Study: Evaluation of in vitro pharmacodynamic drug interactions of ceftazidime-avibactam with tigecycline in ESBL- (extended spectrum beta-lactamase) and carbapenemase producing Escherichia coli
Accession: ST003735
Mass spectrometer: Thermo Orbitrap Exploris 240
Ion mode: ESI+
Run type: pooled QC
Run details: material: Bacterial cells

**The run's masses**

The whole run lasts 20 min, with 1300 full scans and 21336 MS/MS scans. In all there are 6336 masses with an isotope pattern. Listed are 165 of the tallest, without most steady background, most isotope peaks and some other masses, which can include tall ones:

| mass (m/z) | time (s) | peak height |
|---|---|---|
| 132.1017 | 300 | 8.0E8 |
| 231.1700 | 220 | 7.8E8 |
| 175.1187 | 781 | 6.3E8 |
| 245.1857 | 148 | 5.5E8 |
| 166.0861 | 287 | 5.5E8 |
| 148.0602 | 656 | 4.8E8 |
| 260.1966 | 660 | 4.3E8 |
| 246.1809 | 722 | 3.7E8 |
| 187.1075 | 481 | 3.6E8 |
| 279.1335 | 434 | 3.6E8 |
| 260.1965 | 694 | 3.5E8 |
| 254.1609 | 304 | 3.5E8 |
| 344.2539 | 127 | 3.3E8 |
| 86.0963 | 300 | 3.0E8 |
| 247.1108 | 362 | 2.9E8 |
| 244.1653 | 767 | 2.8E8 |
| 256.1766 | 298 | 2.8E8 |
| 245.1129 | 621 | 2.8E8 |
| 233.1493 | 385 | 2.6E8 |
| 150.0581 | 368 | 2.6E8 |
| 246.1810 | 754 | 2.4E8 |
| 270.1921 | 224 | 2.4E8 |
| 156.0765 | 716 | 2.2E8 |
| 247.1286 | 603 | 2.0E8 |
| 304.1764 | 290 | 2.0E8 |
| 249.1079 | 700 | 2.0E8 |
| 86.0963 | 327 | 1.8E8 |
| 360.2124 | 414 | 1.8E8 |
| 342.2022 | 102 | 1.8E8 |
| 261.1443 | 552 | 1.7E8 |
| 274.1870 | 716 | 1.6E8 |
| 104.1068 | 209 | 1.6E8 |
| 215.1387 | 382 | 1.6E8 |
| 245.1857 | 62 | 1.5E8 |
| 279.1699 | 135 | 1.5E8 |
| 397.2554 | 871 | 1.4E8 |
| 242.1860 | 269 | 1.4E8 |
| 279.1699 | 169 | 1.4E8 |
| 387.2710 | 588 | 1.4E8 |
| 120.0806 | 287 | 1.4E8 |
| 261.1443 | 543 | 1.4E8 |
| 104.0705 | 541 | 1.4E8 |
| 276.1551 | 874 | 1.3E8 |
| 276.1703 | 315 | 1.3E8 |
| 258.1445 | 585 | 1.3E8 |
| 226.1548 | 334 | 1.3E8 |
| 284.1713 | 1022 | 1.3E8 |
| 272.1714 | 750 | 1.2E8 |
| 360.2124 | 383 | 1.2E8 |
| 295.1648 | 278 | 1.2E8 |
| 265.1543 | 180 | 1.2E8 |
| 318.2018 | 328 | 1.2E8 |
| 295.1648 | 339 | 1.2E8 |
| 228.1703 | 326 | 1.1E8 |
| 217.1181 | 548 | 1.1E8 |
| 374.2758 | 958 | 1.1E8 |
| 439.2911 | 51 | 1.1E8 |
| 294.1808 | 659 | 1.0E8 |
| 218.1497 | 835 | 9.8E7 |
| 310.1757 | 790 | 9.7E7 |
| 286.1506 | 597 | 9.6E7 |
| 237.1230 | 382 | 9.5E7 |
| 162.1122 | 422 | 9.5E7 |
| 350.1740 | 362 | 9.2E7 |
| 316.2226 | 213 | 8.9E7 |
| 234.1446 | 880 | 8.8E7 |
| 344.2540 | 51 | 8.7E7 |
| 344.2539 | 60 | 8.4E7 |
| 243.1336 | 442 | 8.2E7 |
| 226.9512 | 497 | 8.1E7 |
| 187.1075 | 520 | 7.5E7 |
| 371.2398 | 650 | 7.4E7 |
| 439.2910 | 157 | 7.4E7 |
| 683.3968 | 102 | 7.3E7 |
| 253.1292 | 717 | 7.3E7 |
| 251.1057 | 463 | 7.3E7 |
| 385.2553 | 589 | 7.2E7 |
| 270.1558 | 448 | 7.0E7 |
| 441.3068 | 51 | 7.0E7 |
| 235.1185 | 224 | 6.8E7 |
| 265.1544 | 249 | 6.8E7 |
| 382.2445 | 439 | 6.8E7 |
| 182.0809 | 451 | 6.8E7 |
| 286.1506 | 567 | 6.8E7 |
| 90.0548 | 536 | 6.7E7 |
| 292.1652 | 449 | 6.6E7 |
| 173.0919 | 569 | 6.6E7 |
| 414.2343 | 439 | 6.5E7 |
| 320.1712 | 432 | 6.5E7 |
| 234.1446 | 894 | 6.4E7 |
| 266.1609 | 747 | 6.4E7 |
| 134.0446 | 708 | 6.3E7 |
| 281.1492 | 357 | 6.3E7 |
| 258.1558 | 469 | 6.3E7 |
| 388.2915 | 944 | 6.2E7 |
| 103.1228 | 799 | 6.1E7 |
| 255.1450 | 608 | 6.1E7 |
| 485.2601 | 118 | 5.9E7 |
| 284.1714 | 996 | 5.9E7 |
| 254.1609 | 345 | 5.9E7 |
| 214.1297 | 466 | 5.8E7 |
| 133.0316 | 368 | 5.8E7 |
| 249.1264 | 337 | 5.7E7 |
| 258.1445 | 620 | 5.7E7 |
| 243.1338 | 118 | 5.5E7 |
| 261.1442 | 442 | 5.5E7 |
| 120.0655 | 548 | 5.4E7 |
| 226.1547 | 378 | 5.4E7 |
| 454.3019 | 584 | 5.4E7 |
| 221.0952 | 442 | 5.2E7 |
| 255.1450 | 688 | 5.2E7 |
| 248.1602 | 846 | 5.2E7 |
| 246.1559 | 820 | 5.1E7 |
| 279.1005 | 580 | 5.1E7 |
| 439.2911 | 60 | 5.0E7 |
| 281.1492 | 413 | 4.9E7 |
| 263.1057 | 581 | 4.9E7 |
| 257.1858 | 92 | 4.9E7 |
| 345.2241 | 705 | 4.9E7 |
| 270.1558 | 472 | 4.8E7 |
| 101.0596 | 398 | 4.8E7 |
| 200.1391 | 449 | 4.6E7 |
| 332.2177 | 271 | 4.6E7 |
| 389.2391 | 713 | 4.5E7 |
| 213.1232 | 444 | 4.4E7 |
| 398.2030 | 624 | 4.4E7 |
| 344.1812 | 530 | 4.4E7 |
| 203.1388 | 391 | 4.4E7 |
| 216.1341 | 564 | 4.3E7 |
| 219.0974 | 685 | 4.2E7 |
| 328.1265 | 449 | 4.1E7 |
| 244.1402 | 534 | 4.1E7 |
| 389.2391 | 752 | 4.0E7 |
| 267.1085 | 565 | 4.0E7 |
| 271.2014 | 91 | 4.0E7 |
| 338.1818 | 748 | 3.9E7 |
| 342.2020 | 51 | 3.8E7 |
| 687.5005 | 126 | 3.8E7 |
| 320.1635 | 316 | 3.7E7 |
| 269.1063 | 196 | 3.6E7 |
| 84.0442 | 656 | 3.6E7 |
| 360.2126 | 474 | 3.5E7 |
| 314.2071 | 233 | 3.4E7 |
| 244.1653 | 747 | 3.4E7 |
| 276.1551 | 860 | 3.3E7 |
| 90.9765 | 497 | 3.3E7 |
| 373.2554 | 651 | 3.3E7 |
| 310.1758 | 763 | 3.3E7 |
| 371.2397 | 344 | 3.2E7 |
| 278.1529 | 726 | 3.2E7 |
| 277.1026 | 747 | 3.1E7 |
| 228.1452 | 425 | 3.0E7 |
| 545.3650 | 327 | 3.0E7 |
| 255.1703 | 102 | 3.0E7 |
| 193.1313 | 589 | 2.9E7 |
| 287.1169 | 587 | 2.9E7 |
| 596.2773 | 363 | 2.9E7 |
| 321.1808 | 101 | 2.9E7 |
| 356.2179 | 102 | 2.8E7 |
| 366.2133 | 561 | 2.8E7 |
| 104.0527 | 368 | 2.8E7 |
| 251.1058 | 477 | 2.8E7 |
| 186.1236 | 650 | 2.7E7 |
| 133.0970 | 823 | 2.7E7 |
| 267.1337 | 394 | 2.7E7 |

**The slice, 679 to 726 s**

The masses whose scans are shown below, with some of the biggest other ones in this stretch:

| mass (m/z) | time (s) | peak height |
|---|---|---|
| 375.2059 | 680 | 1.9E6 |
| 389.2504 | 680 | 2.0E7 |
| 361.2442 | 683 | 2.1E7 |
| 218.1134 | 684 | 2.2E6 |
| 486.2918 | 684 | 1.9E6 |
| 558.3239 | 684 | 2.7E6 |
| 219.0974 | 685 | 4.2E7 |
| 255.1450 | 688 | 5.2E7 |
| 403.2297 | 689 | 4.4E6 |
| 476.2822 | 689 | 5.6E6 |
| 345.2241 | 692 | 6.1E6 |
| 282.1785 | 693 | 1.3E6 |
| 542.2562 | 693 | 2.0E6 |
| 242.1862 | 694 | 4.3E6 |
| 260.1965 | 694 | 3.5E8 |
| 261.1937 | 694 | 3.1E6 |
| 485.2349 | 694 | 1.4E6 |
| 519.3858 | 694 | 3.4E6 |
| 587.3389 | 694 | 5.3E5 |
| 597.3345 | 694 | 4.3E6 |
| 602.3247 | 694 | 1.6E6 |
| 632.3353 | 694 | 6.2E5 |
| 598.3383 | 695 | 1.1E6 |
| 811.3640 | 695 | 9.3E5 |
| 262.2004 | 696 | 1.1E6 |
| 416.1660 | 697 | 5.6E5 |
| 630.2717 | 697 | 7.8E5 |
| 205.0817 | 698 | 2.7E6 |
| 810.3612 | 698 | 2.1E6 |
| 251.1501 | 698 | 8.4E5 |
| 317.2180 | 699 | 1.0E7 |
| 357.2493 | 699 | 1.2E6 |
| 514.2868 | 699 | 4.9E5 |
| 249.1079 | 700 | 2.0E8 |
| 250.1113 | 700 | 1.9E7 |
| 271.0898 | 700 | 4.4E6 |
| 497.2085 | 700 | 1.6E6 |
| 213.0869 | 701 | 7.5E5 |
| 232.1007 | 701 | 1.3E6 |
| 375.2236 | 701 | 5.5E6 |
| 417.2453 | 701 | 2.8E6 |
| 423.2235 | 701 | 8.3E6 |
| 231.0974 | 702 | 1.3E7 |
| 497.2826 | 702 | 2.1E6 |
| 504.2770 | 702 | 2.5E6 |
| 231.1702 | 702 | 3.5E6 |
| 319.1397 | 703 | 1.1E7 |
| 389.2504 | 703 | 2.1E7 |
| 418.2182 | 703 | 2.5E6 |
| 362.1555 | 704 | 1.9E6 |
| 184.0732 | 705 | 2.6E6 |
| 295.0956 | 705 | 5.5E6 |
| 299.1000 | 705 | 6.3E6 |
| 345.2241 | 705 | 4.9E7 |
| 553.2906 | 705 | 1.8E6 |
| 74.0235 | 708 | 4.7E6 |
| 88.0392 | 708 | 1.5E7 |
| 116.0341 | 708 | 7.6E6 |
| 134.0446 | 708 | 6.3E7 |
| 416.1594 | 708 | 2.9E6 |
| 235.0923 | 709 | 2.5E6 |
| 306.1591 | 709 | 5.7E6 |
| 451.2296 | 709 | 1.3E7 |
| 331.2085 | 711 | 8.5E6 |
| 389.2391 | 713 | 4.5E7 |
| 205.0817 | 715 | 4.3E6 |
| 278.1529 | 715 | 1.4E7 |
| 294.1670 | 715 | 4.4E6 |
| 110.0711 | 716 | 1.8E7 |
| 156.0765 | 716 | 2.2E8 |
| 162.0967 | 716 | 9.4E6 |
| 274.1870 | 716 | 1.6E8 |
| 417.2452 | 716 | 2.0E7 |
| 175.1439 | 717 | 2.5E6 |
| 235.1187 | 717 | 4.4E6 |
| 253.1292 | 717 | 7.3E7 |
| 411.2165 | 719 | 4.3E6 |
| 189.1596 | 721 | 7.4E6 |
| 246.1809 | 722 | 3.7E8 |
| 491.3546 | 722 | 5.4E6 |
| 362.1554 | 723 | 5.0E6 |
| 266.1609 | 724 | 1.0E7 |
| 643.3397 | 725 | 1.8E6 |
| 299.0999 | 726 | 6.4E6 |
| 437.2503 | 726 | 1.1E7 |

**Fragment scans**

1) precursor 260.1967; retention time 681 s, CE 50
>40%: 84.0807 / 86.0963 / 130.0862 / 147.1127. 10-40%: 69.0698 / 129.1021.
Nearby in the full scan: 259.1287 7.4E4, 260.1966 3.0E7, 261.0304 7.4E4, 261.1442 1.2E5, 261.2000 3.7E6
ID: Tentatively H-Lys-Leu-OH, CC(C)CC(NC(=O)C(N)CCCCN)C(=O)O or a related isomer (C12H25N3O3, [M+H]+). Estimated probability 0.56.
Peaks: 69.0698: C5H9+ | 84.0807: C5H10N+ | 86.0963: C5H12N+ | 129.1021: C6H13N2O+ | 130.0862: C6H12NO2+ | 147.1127: C6H15N2O2+

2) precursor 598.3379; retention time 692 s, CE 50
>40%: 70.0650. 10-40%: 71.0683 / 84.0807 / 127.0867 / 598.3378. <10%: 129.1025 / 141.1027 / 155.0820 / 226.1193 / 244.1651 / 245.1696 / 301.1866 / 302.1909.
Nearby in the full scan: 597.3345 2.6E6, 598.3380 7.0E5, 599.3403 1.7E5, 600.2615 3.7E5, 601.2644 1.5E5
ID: C26H45N8O8+; most likely C26H44N8O8 as [M+H]+. No structure assigned. What was isolated is the M+1 isotope of that ion. Estimated probability 0.93.

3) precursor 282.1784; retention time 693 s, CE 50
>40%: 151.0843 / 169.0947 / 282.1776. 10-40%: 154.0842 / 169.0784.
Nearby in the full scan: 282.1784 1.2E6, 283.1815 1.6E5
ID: Comes out with scan 1, and together they fit one molecule, C12H25N3O3, as [M+H]+ there and [M+Na]+ here. That would make the ion C12H25N3NaO3+.
Peaks: 151.0843: C6H12N2NaO+ | 154.0842: C6H13NNaO2+ | 169.0947: C6H14N2NaO2+ | 282.1776: C12H25N3NaO3+ precursor

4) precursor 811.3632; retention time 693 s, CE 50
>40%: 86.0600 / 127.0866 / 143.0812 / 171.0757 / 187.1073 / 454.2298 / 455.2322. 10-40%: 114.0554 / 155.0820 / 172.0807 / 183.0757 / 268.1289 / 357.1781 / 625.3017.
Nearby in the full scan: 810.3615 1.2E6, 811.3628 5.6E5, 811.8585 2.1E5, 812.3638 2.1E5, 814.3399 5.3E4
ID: Best ion formula, uncertain: C34H52N9O14+. What was isolated is the M+1 isotope of that ion. Estimated probability 0.73.

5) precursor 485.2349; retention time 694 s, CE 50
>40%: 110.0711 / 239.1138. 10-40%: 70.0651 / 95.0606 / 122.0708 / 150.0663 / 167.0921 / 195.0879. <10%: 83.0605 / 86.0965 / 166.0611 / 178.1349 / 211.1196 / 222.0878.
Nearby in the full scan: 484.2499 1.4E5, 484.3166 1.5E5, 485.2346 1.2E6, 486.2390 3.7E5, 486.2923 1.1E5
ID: C20H33N6O8+; most likely C20H32N6O8 as [M+H]+. No structure assigned. Estimated probability 0.99. Likely class: Polypeptides.
Peaks: 70.0651: C4H8N+ | 83.0605: C4H7N2+ | 86.0965: C5H12N+ | 95.0606: C5H7N2+ | 110.0711: C5H8N3+ | 122.0708: C6H8N3+ | 150.0663: C7H8N3O+ | 166.0611: C7H8N3O2+ | 195.0879: C8H11N4O2+ | 211.1196: C9H15N4O2+ | 222.0878: C10H12N3O3+ | 239.1138: C10H15N4O3+

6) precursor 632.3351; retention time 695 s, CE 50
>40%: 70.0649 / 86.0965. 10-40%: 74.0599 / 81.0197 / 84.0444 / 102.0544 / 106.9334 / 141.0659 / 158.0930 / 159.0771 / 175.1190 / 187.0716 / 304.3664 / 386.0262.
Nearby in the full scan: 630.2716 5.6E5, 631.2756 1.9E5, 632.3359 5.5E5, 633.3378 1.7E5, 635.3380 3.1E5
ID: Fragments with one fitting formula: 141.0659 C6H9N2O2+, 102.0544 C4H8NO2+, 86.0965 C5H12N+, 84.0444 C4H6NO+, 74.0599 C3H8NO+, 70.0649 C4H8N+. No formula scored well. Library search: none.

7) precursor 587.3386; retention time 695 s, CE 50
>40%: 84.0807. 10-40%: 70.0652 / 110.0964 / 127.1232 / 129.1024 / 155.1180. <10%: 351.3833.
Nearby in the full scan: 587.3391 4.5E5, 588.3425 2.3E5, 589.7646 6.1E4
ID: Fragments with one fitting formula: 155.1180 C8H15N2O+, 129.1024 C6H13N2O+, 127.1232 C7H15N2+, 110.0964 C7H12N+, 84.0807 C5H10N+, 70.0652 C4H8N+. Formula candidates: C36H48N2O3P+, score 0.16; C25H51N2O13+, score 0.12. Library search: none.

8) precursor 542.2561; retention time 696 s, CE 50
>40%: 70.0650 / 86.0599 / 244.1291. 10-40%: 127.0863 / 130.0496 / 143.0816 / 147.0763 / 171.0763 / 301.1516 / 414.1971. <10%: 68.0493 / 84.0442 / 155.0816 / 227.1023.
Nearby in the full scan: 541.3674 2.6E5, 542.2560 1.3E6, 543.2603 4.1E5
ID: C22H36N7O9+; most likely C22H35N7O9 as [M+H]+. No structure assigned. Estimated probability 0.99.
Peaks: 68.0493: C4H6N+ | 70.0650: C4H8N+ | 84.0442: C4H6NO+ | 86.0599: C4H8NO+ | 127.0863: C6H11N2O+ | 130.0496: C5H8NO3+ | 143.0816: C6H11N2O2+ | 147.0763: C5H11N2O3+ | 155.0816: C7H11N2O2+ | 171.0763: C7H11N2O3+ | 227.1023: C10H15N2O4+ | 244.1291: C10H18N3O4+ | 301.1516: C14H23NO6+• | 414.1971: C17H28N5O7+

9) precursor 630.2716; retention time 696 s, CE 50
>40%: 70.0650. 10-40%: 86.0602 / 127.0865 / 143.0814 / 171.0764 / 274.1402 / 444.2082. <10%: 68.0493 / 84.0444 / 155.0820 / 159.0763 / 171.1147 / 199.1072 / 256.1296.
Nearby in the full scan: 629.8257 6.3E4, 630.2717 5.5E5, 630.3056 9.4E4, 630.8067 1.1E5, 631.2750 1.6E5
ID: C25H40N7O12+; most likely C25H39N7O12 as [M+H]+. No structure assigned. Estimated probability 0.95. Likely class: Polypeptides.
Peaks: 68.0493: C4H6N+ | 70.0650: C4H8N+ | 84.0444: C4H6NO+ | 86.0602: C4H8NO+ | 127.0865: C6H11N2O+ | 143.0814: C6H11N2O2+ | 155.0820: C7H11N2O2+ | 159.0763: C6H11N2O3+ | 171.0764: C7H11N2O3+ | 199.1072: C9H15N2O3+

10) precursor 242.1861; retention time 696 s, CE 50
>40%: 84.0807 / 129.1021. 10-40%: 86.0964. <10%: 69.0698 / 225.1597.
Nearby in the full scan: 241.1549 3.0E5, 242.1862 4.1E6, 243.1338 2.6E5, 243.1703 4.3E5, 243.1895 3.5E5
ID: This mass peaks at the same time as that of scan 1, and together they fit one molecule, C12H25N3O3, as [M+H]+ there and [M+H-H2O]+ here. So this ion is probably C12H24N3O2+.
Peaks: 84.0807: C5H10N+ | 86.0964: C5H12N+ | 129.1021: C6H13N2O+ | 225.1597: C12H21N2O2+

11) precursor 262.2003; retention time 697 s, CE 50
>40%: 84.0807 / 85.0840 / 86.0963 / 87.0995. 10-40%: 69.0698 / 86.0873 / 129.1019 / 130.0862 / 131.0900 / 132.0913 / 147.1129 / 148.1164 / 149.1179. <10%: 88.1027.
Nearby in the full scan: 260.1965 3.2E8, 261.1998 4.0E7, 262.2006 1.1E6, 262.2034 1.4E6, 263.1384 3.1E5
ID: Fragments with one fitting formula: 130.0862 C6H12NO2+, 86.0963 C5H12N+, 84.0807 C5H10N+, 69.0698 C5H9+. No formula scored well. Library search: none. The spectrum may be mixed.

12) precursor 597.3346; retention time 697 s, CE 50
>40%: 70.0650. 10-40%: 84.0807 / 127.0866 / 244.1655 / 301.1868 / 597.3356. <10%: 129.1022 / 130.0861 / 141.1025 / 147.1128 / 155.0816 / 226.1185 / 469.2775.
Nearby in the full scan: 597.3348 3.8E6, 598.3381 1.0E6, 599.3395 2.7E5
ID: C26H45N8O8+; most likely C26H44N8O8 as [M+H]+. No structure assigned. Estimated probability 0.99.
Ranked candidates for C26H44N8O8 [M+H]+: 19% CC(N)C(=O)NCC(=O)N1CCCC1C(=O)NC(C)C(=O)NCC(=O)N1CCCC1C(=O)NC(CCCCN)C(=O)O (in silico) | 81% none of these
Peaks: 70.0650: C4H8N+ | 84.0807: C5H10N+ | 127.0866: C6H11N2O+ | 129.1022: C6H13N2O+ | 130.0861: C6H12NO2+ | 141.1025: C7H13N2O+ | 147.1128: C6H15N2O2+ | 155.0816: C7H11N2O2+ | 226.1185: C10H16N3O3+ | 244.1655: C11H22N3O3+ | 301.1868: C13H25N4O4+ | 469.2775: C21H37N6O6+ | 597.3356: C26H45N8O8+ precursor

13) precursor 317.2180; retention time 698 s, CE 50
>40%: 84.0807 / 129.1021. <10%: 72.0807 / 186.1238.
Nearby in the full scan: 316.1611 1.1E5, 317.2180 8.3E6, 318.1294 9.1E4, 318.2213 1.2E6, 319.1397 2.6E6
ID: C14H29N4O4+; most likely C14H28N4O4 as [M+H]+. No structure assigned. Estimated probability 0.99.
Peaks: 72.0807: C4H10N+ | 84.0807: C5H10N+ | 129.1021: C6H13N2O+ | 186.1238: C8H16N3O2+

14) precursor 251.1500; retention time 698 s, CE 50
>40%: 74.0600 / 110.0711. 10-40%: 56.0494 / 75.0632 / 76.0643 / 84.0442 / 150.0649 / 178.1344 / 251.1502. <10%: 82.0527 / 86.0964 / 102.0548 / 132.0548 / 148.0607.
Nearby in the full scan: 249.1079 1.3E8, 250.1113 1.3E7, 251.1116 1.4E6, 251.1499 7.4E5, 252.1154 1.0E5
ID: Composition C12H19N4O2+; not identified further. Estimated probability 1.00.
Ranked candidates for C12H18N4O2 [M+H]+: 26% Cyclo(histidyl-leucyl), CC(C)CC1NC(=O)C(Cc2cnc[nH]2)NC1=O | 74% none of these
Peaks: 56.0494: C3H6N+ | 74.0600: C3H8NO+ | 84.0442: C4H6NO+ | 86.0964: C5H12N+ | 102.0548: C4H8NO2+ | 110.0711: C5H8N3+ | 132.0548: C7H6N3+ | 178.1344: C10H16N3+ | 251.1502: C12H19N4O2+ precursor

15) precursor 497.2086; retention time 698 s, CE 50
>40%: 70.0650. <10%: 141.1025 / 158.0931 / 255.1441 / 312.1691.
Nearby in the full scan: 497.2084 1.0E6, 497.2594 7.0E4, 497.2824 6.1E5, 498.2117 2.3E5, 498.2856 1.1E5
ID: C18H33N4O12+; most likely C9H16N2O6 as [2M+H]+. No structure assigned. Another ion of the same compound would help confirm this. Estimated probability 0.86.
Peaks: 70.0650: C4H8N+ | 141.1025: C7H13N2O+ | 158.0931: C6H12N3O2+

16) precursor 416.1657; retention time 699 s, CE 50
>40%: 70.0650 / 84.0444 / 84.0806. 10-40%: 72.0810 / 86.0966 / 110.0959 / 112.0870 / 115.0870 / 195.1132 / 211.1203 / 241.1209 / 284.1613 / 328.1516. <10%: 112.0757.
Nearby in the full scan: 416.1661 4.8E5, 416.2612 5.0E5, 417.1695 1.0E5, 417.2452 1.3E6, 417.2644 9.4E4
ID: Formula candidates: C17H26N3O9+, score 0.73. The first would be C17H25N3O9 as [M+H]+. Assuming C17H26N3O9+: peaks explained: 195.1132 C10H15N2O2+, 115.0870 C5H11N2O+, 112.0870 C5H10N3+, 112.0757 C6H10NO+, 110.0959 C7H12N+, 86.0966 C5H12N+, 84.0806 C5H10N+, 84.0444 C4H6NO+, 72.0810 C4H10N+, 70.0650 C4H8N+. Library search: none. The spectrum may be mixed.

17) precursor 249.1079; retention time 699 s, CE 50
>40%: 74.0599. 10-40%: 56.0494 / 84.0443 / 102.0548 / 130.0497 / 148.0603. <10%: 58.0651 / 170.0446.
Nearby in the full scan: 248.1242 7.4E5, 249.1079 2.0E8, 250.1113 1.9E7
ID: Composition C9H17N2O6+; not identified further. Estimated probability 1.00.
Peaks: 56.0494: C3H6N+ | 58.0651: C3H8N+ | 74.0599: C3H8NO+ | 84.0443: C4H6NO+ | 102.0548: C4H8NO2+ | 130.0497: C5H8NO3+ | 148.0603: C5H10NO4+ | 170.0446: C7H8NO4+

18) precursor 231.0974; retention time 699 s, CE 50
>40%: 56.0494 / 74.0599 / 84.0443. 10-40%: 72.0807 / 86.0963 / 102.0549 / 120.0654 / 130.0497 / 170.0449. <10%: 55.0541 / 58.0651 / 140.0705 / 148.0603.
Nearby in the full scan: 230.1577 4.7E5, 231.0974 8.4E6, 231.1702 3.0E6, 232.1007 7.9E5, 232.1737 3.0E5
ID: Composition C9H15N2O5+; not identified further. Estimated probability 1.00.
Peaks: 55.0541: C4H7+ | 56.0494: C3H6N+ | 58.0651: C3H8N+ | 72.0807: C4H10N+ | 74.0599: C3H8NO+ | 84.0443: C4H6NO+ | 86.0963: C5H12N+ | 102.0549: C4H8NO2+ | 120.0654: C4H10NO3+ | 130.0497: C5H8NO3+ | 140.0705: C7H10NO2+ | 148.0603: C5H10NO4+ | 170.0449: C7H8NO4+

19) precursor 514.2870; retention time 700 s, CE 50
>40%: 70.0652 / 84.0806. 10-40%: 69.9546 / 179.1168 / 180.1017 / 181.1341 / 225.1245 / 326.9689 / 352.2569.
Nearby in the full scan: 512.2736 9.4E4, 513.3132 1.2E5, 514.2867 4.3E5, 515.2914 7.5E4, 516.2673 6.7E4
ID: Fragments with one fitting formula: 84.0806 C5H10N+, 70.0652 C4H8N+. No formula scored well. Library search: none.

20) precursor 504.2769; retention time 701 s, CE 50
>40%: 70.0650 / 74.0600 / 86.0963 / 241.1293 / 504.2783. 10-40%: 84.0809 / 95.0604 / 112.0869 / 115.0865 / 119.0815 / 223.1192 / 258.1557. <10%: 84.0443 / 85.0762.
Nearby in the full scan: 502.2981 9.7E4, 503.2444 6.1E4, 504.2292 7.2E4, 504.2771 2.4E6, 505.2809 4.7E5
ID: Composition C20H38N7O8+; not identified further. Estimated probability 1.00.
Peaks: 70.0650: C4H8N+ | 74.0600: C3H8NO+ | 84.0443: C4H6NO+ | 84.0809: C5H10N+ | 85.0762: C4H9N2+ | 86.0963: C5H12N+ | 95.0604: C5H7N2+ | 112.0869: C5H10N3+ | 115.0865: C5H11N2O+ | 119.0815: C4H11N2O2+ | 223.1192: C10H15N4O2+ | 241.1293: C10H17N4O3+ | 258.1557: C10H20N5O3+ | 504.2783: C20H38N7O8+ precursor

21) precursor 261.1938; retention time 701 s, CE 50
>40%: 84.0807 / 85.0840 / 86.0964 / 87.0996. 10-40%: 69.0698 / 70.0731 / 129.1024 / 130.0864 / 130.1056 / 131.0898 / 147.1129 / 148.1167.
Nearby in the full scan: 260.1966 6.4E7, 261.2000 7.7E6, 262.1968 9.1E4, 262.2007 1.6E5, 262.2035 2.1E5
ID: Fragments with one fitting formula: 147.1129 C6H15N2O2+, 130.0864 C6H12NO2+, 129.1024 C6H13N2O+, 86.0964 C5H12N+, 84.0807 C5H10N+, 69.0698 C5H9+. No formula scored well. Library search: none. The spectrum may be mixed.

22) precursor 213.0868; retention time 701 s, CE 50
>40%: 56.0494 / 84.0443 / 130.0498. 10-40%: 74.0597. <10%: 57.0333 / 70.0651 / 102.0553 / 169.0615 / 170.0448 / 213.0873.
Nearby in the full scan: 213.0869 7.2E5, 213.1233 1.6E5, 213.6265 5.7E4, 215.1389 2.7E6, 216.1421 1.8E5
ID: Appears at about the same time as scan 17, and the two masses fit one molecule, C9H16N2O6, as [M+H]+ there and [M+H-2H2O]+ here. The ion is then C9H13N2O4+.
Peaks: 56.0494: C3H6N+ | 57.0333: C3H5O+ | 70.0651: C4H8N+ | 74.0597: C3H8NO+ | 84.0443: C4H6NO+ | 102.0553: C4H8NO2+ | 130.0498: C5H8NO3+ | 169.0615: C7H9N2O3+ | 170.0448: C7H8NO4+ | 213.0873: C9H13N2O4+ precursor

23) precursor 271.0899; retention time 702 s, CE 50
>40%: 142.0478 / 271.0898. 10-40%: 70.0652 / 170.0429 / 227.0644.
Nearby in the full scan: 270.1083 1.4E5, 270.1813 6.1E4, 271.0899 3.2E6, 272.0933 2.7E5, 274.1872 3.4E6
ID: Elutes with scan 17, and together they fit one molecule, C9H16N2O6, as [M+H]+ there and [M+Na]+ here. So this ion is probably C9H16N2NaO6+.
Ranked candidates for C9H16N2O6 [M+Na]+: 46% Thr-Glu, CC(O)C(N)C(=O)NC(CCC(=O)O)C(=O)O | 6% gamma-glutamylthreonine, CC(O)C(NC(=O)CCC(N)C(=O)O)C(=O)O | 48% none of these
Peaks: 70.0652: C4H8N+ | 142.0478: C4H9NNaO3+ | 170.0429: C5H9NNaO4+ | 227.0644: C7H12N2NaO5+ | 271.0898: C9H16N2NaO6+ precursor

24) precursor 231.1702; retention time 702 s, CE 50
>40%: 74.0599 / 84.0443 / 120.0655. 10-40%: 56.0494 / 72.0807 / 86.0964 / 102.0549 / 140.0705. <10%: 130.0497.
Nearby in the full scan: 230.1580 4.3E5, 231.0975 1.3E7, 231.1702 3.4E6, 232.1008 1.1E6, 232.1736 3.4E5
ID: C11H23N2O3+; most likely C11H22N2O3 as [M+H]+. No structure assigned. Estimated probability 0.93.
Peaks: 56.0494: C3H6N+ | 72.0807: C4H10N+ | 74.0599: C3H8NO+ | 84.0443: C4H6NO+ | 86.0964: C5H12N+ | 102.0549: C4H8NO2+ | 120.0655: C4H10NO3+ | 130.0497: C5H8NO3+

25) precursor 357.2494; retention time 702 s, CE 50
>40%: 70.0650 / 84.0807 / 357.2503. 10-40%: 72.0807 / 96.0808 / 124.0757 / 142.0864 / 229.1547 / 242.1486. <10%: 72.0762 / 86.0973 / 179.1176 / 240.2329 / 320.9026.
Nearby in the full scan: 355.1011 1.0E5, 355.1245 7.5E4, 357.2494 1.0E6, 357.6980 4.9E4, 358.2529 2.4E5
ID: C17H33N4O4+; most likely C17H32N4O4 as [M+H]+. No structure assigned. Estimated probability 0.72.
Peaks: 70.0650: C4H8N+ | 72.0807: C4H10N+ | 84.0807: C5H10N+ | 86.0973: C5H12N+ | 96.0808: C6H10N+ | 124.0757: C7H10NO+ | 142.0864: C7H12NO2+ | 179.1176: C10H15N2O+ | 229.1547: C11H21N2O3+ | 240.2329: C15H30NO+ | 357.2503: C17H33N4O4+ precursor

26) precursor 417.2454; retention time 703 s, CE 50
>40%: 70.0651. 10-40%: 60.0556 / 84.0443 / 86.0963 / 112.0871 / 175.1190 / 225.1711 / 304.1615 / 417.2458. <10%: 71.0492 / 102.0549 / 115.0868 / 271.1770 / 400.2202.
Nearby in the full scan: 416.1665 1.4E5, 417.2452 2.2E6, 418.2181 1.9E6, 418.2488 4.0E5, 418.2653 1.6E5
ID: Tentatively Arg-Ile-Glu, CCC(C)C(NC(=O)C(N)CCCN=C(N)N)C(=O)NC(CCC(=O)O)C(=O)O or a related isomer (C17H32N6O6, [M+H]+). Estimated probability 0.51.
Ranked candidates for C17H32N6O6 [M+H]+: 10% Arg-Ile-Glu, CCC(C)C(NC(=O)C(N)CCCN=C(N)N)C(=O)NC(CCC(=O)O)C(=O)O | 90% none of these
Peaks: 70.0651: C4H8N+ | 71.0492: C4H7O+ | 84.0443: C4H6NO+ | 86.0963: C5H12N+ | 102.0549: C4H8NO2+ | 112.0871: C5H10N3+ | 115.0868: C5H11N2O+ | 175.1190: C6H15N4O2+ | 225.1711: C11H21N4O+ | 271.1770: C12H23N4O3+ | 304.1615: C11H22N5O5+ | 417.2458: C17H33N6O6+ precursor

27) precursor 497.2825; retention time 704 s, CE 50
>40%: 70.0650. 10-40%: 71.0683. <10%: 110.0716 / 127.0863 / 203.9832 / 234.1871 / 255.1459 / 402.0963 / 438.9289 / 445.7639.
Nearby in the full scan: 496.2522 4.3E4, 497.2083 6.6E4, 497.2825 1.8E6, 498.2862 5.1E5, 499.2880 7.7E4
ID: Tentatively Enterostatin, CC(N)C(=O)N1CCCC1C(=O)NCC(=O)N1CCCC1C(=O)NC(CCCNC(=N)N)C(=O)O or a related isomer (C21H36N8O6, [M+H]+). A better scan would help confirm this. Estimated probability 0.58.
Peaks: 70.0650: C4H8N+ | 110.0716: C5H8N3+ | 127.0863: C6H11N2O+ | 255.1459: C11H19N4O3+

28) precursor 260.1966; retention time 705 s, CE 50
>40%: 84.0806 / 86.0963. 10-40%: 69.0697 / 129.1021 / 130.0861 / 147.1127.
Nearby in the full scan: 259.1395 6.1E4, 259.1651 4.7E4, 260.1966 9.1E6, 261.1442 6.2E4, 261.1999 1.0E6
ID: Tentatively H-Lys-Leu-OH, CC(C)CC(NC(=O)C(N)CCCCN)C(=O)O or a related isomer (C12H25N3O3, [M+H]+). Estimated probability 0.56.
Peaks: 69.0697: C5H9+ | 84.0806: C5H10N+ | 86.0963: C5H12N+ | 129.1021: C6H13N2O+ | 130.0861: C6H12NO2+ | 147.1127: C6H15N2O2+

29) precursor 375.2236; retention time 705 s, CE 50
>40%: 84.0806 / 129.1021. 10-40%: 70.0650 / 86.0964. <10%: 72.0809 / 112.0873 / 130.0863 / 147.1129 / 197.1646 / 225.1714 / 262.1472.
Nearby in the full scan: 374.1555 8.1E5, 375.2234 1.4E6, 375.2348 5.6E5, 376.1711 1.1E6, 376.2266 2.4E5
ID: C16H31N4O6+; most likely C16H30N4O6 as [M+H]+. No structure assigned. Estimated probability 0.96.
Ranked candidates for C16H30N4O6 [M+H]+: 24% isoleucylaspartyllysine, CCC(C)C(N)C(=O)NC(CC(=O)O)C(=O)NC(CCCCN)C(=O)O | 7% leucylaspartyllysine, CC(C)CC(N)C(=O)NC(CC(=O)O)C(=O)NC(CCCCN)C(=O)O | 69% none of these
Peaks: 70.0650: C4H8N+ | 72.0809: C4H10N+ | 84.0806: C5H10N+ | 86.0964: C5H12N+ | 112.0873: C5H10N3+ | 129.1021: C6H13N2O+ | 130.0863: C6H12NO2+ | 147.1129: C6H15N2O2+ | 197.1646: C11H21N2O+ | 225.1714: C11H21N4O+

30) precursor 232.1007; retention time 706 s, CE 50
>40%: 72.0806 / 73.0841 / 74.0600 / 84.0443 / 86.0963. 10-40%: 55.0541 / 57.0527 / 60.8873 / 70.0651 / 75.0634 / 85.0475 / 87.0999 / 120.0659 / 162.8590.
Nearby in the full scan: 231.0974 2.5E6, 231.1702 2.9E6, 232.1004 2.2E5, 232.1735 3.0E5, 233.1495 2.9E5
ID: Composition C9H15N2O5+; not identified further. What was isolated is the M+1 isotope of that ion. Estimated probability 0.98. The spectrum may be mixed.

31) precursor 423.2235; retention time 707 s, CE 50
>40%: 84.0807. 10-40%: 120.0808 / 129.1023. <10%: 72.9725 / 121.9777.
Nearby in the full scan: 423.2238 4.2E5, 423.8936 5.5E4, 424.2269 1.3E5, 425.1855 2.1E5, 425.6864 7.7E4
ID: Tentatively Lys-Phe-Glu, NCCCCC(N)C(=O)NC(Cc1ccccc1)C(=O)NC(CCC(=O)O)C(=O)O or a related isomer (C20H30N4O6, [M+H]+). Estimated probability 0.69.
Peaks: 84.0807: C5H10N+ | 120.0808: C8H10N+ | 129.1023: C6H13N2O+

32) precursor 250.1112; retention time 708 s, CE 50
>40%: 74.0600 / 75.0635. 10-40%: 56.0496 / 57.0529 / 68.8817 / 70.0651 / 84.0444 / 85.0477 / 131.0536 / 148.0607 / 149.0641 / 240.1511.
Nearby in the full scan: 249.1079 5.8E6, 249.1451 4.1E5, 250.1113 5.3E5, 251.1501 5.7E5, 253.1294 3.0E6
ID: C9H17N2O6+; most likely C9H16N2O6 as [M+H]+. No structure assigned. Estimated probability 0.93. Likely class: Carboxylic acids and derivatives. What was isolated is the M+1 isotope of that ion.

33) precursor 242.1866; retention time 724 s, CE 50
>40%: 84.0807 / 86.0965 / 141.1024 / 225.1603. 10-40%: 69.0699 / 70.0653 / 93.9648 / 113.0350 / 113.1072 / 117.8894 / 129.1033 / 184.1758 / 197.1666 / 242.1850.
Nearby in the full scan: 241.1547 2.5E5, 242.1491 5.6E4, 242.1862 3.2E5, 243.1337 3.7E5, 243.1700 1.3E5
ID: This mass peaks at the same time as that of scan 1, and together they fit one molecule, C12H25N3O3, as [M+H]+ there and [M+H-H2O]+ here. The ion is then C12H24N3O2+.
Ranked candidates for C12H23N3O2 [M+H]+: 23% 3-(4-aminobutyl)-6-(2-methylpropyl)piperazine-2,5-dione, CC(C)CC1NC(=O)C(CCCCN)NC1=O | 4% 3-(4-aminobutyl)-6-[(2S)-butan-2-yl]piperazine-2,5-dione, CCC(C)C1NC(=O)C(CCCCN)NC1=O (in silico) | 73% none of these
Peaks: 69.0699: C5H9+ | 70.0653: C4H8N+ | 84.0807: C5H10N+ | 86.0965: C5H12N+ | 113.0350: C4H5N2O2+ | 113.1072: C6H13N2+ | 141.1024: C7H13N2O+ | 225.1603: C12H21N2O2+ | 242.1850: C12H24N3O2+ precursor

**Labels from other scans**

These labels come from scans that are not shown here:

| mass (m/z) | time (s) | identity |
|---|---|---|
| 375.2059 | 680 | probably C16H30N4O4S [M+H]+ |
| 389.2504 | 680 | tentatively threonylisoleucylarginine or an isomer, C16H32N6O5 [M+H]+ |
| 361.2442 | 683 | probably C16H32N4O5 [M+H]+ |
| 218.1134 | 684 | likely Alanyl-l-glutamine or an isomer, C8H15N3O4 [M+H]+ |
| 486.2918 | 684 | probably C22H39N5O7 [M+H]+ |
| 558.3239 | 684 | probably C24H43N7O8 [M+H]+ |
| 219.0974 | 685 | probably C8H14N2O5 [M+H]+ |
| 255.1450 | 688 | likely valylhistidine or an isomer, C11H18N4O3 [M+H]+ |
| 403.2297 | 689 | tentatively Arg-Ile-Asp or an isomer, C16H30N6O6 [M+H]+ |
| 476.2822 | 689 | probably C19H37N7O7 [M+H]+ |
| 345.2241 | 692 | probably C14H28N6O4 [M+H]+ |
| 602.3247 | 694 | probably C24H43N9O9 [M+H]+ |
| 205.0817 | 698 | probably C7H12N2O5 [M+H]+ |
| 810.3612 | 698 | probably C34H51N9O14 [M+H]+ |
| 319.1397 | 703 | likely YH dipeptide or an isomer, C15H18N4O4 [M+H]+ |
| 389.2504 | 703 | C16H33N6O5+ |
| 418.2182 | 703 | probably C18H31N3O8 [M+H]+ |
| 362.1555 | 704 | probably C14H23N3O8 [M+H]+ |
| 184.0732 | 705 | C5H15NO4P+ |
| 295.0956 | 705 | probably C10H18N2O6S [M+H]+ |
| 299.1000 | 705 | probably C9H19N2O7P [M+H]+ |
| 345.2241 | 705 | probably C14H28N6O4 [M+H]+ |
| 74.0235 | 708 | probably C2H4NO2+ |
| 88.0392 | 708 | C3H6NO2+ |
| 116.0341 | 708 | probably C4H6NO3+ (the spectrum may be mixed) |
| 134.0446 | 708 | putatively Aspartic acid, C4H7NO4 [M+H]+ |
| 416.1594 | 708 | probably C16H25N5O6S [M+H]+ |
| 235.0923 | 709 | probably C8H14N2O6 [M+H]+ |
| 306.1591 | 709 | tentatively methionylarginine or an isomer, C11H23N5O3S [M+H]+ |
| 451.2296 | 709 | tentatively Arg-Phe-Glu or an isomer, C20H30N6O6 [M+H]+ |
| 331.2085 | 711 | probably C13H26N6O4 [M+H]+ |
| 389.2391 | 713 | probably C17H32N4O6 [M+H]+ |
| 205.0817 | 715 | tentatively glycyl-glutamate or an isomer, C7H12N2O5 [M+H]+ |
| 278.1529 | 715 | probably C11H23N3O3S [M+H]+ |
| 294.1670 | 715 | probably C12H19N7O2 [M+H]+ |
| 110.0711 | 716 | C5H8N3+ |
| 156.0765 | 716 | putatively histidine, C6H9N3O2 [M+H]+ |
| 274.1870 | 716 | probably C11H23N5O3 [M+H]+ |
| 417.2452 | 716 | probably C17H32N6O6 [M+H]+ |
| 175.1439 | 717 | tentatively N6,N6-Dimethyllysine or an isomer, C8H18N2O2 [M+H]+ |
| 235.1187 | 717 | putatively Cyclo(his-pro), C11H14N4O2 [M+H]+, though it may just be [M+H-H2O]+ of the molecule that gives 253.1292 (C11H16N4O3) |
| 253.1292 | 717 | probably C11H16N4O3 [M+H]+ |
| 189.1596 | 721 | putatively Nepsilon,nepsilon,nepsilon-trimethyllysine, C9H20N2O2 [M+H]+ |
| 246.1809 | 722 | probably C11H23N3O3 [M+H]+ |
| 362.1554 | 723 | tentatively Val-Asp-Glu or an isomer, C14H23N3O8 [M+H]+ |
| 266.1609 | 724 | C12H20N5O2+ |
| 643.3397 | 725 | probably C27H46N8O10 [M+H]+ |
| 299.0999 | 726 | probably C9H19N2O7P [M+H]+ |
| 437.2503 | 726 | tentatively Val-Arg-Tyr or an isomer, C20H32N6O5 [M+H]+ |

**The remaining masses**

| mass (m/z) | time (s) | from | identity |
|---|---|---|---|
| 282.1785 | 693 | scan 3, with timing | probably [M+Na]+ of the molecule that gives 260.1965 (tentatively H-Lys-Leu-OH or an isomer) |
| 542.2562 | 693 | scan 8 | probably C22H35N7O9 [M+H]+ |
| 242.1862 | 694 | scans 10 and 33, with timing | probably [M+H-H2O]+ of the molecule that gives 260.1965 (tentatively H-Lys-Leu-OH or an isomer) |
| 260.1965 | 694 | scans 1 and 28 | tentatively H-Lys-Leu-OH or an isomer, C12H25N3O3 [M+H]+ |
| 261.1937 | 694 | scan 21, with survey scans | probably an isotope peak of 260.1965 |
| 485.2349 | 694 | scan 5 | probably C20H32N6O8 [M+H]+ |
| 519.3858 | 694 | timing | probably [2M+H]+ of the molecule that gives 260.1965 (tentatively H-Lys-Leu-OH or an isomer) |
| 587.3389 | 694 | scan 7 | unassigned |
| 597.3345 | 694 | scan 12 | probably C26H44N8O8 [M+H]+ |
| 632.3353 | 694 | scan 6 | unassigned |
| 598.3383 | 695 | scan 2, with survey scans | probably an isotope peak of 597.3345 |
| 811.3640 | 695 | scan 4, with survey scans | probably an isotope peak of 810.3612 |
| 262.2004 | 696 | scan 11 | unassigned |
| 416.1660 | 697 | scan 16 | unassigned |
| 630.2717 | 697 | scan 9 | probably C25H39N7O12 [M+H]+ |
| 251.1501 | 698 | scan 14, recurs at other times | C12H19N4O2+ (perhaps background, or a peak's tail) |
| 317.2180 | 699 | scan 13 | probably C14H28N4O4 [M+H]+ |
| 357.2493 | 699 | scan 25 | probably C17H32N4O4 [M+H]+ |
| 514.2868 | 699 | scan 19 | unassigned |
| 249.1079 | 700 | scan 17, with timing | probably [M+H]+ of the molecule that gives 271.0898 (C9H16N2O6) |
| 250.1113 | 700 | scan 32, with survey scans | probably an isotope peak of 249.1079 |
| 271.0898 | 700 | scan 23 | probably C9H16N2O6 [M+Na]+ |
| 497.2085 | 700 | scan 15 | probably C9H16N2O6 [2M+H]+ |
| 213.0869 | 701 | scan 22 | C9H13N2O4+ |
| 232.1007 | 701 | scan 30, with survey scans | probably an isotope peak of 231.0974 |
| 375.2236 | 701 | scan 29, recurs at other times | probably C16H30N4O6 [M+H]+ (perhaps background, or a peak's tail) |
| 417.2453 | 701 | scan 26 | tentatively Arg-Ile-Glu or an isomer, C17H32N6O6 [M+H]+ |
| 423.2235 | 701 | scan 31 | tentatively Lys-Phe-Glu or an isomer, C20H30N4O6 [M+H]+ |
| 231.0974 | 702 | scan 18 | C9H15N2O5+ |
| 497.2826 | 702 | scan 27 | tentatively Enterostatin or an isomer, C21H36N8O6 [M+H]+ |
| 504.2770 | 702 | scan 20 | C20H38N7O8+ |
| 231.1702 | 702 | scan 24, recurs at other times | probably C11H22N2O3 [M+H]+ (perhaps background, or a peak's tail) |
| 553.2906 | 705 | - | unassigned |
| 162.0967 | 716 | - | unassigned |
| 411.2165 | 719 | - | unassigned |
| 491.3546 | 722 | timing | probably [2M+H]+ of the molecule that gives 246.1809 (C11H23N3O3) |

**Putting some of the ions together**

- At 694 s, 4 masses probably come from one molecule, tentatively H-Lys-Leu-OH or an isomer (C12H25N3O3): 260.1965 [M+H]+, 282.1785 [M+Na]+, 242.1862 [M+H-H2O]+ and 519.3858 [2M+H]+.
- At 700 s, 2 masses probably come from one molecule, C9H16N2O6: 271.0898 [M+Na]+ and 249.1079 [M+H]+.
- At 722 s, 2 masses probably come from one molecule, C11H23N3O3: 246.1809 [M+H]+ and 491.3546 [2M+H]+.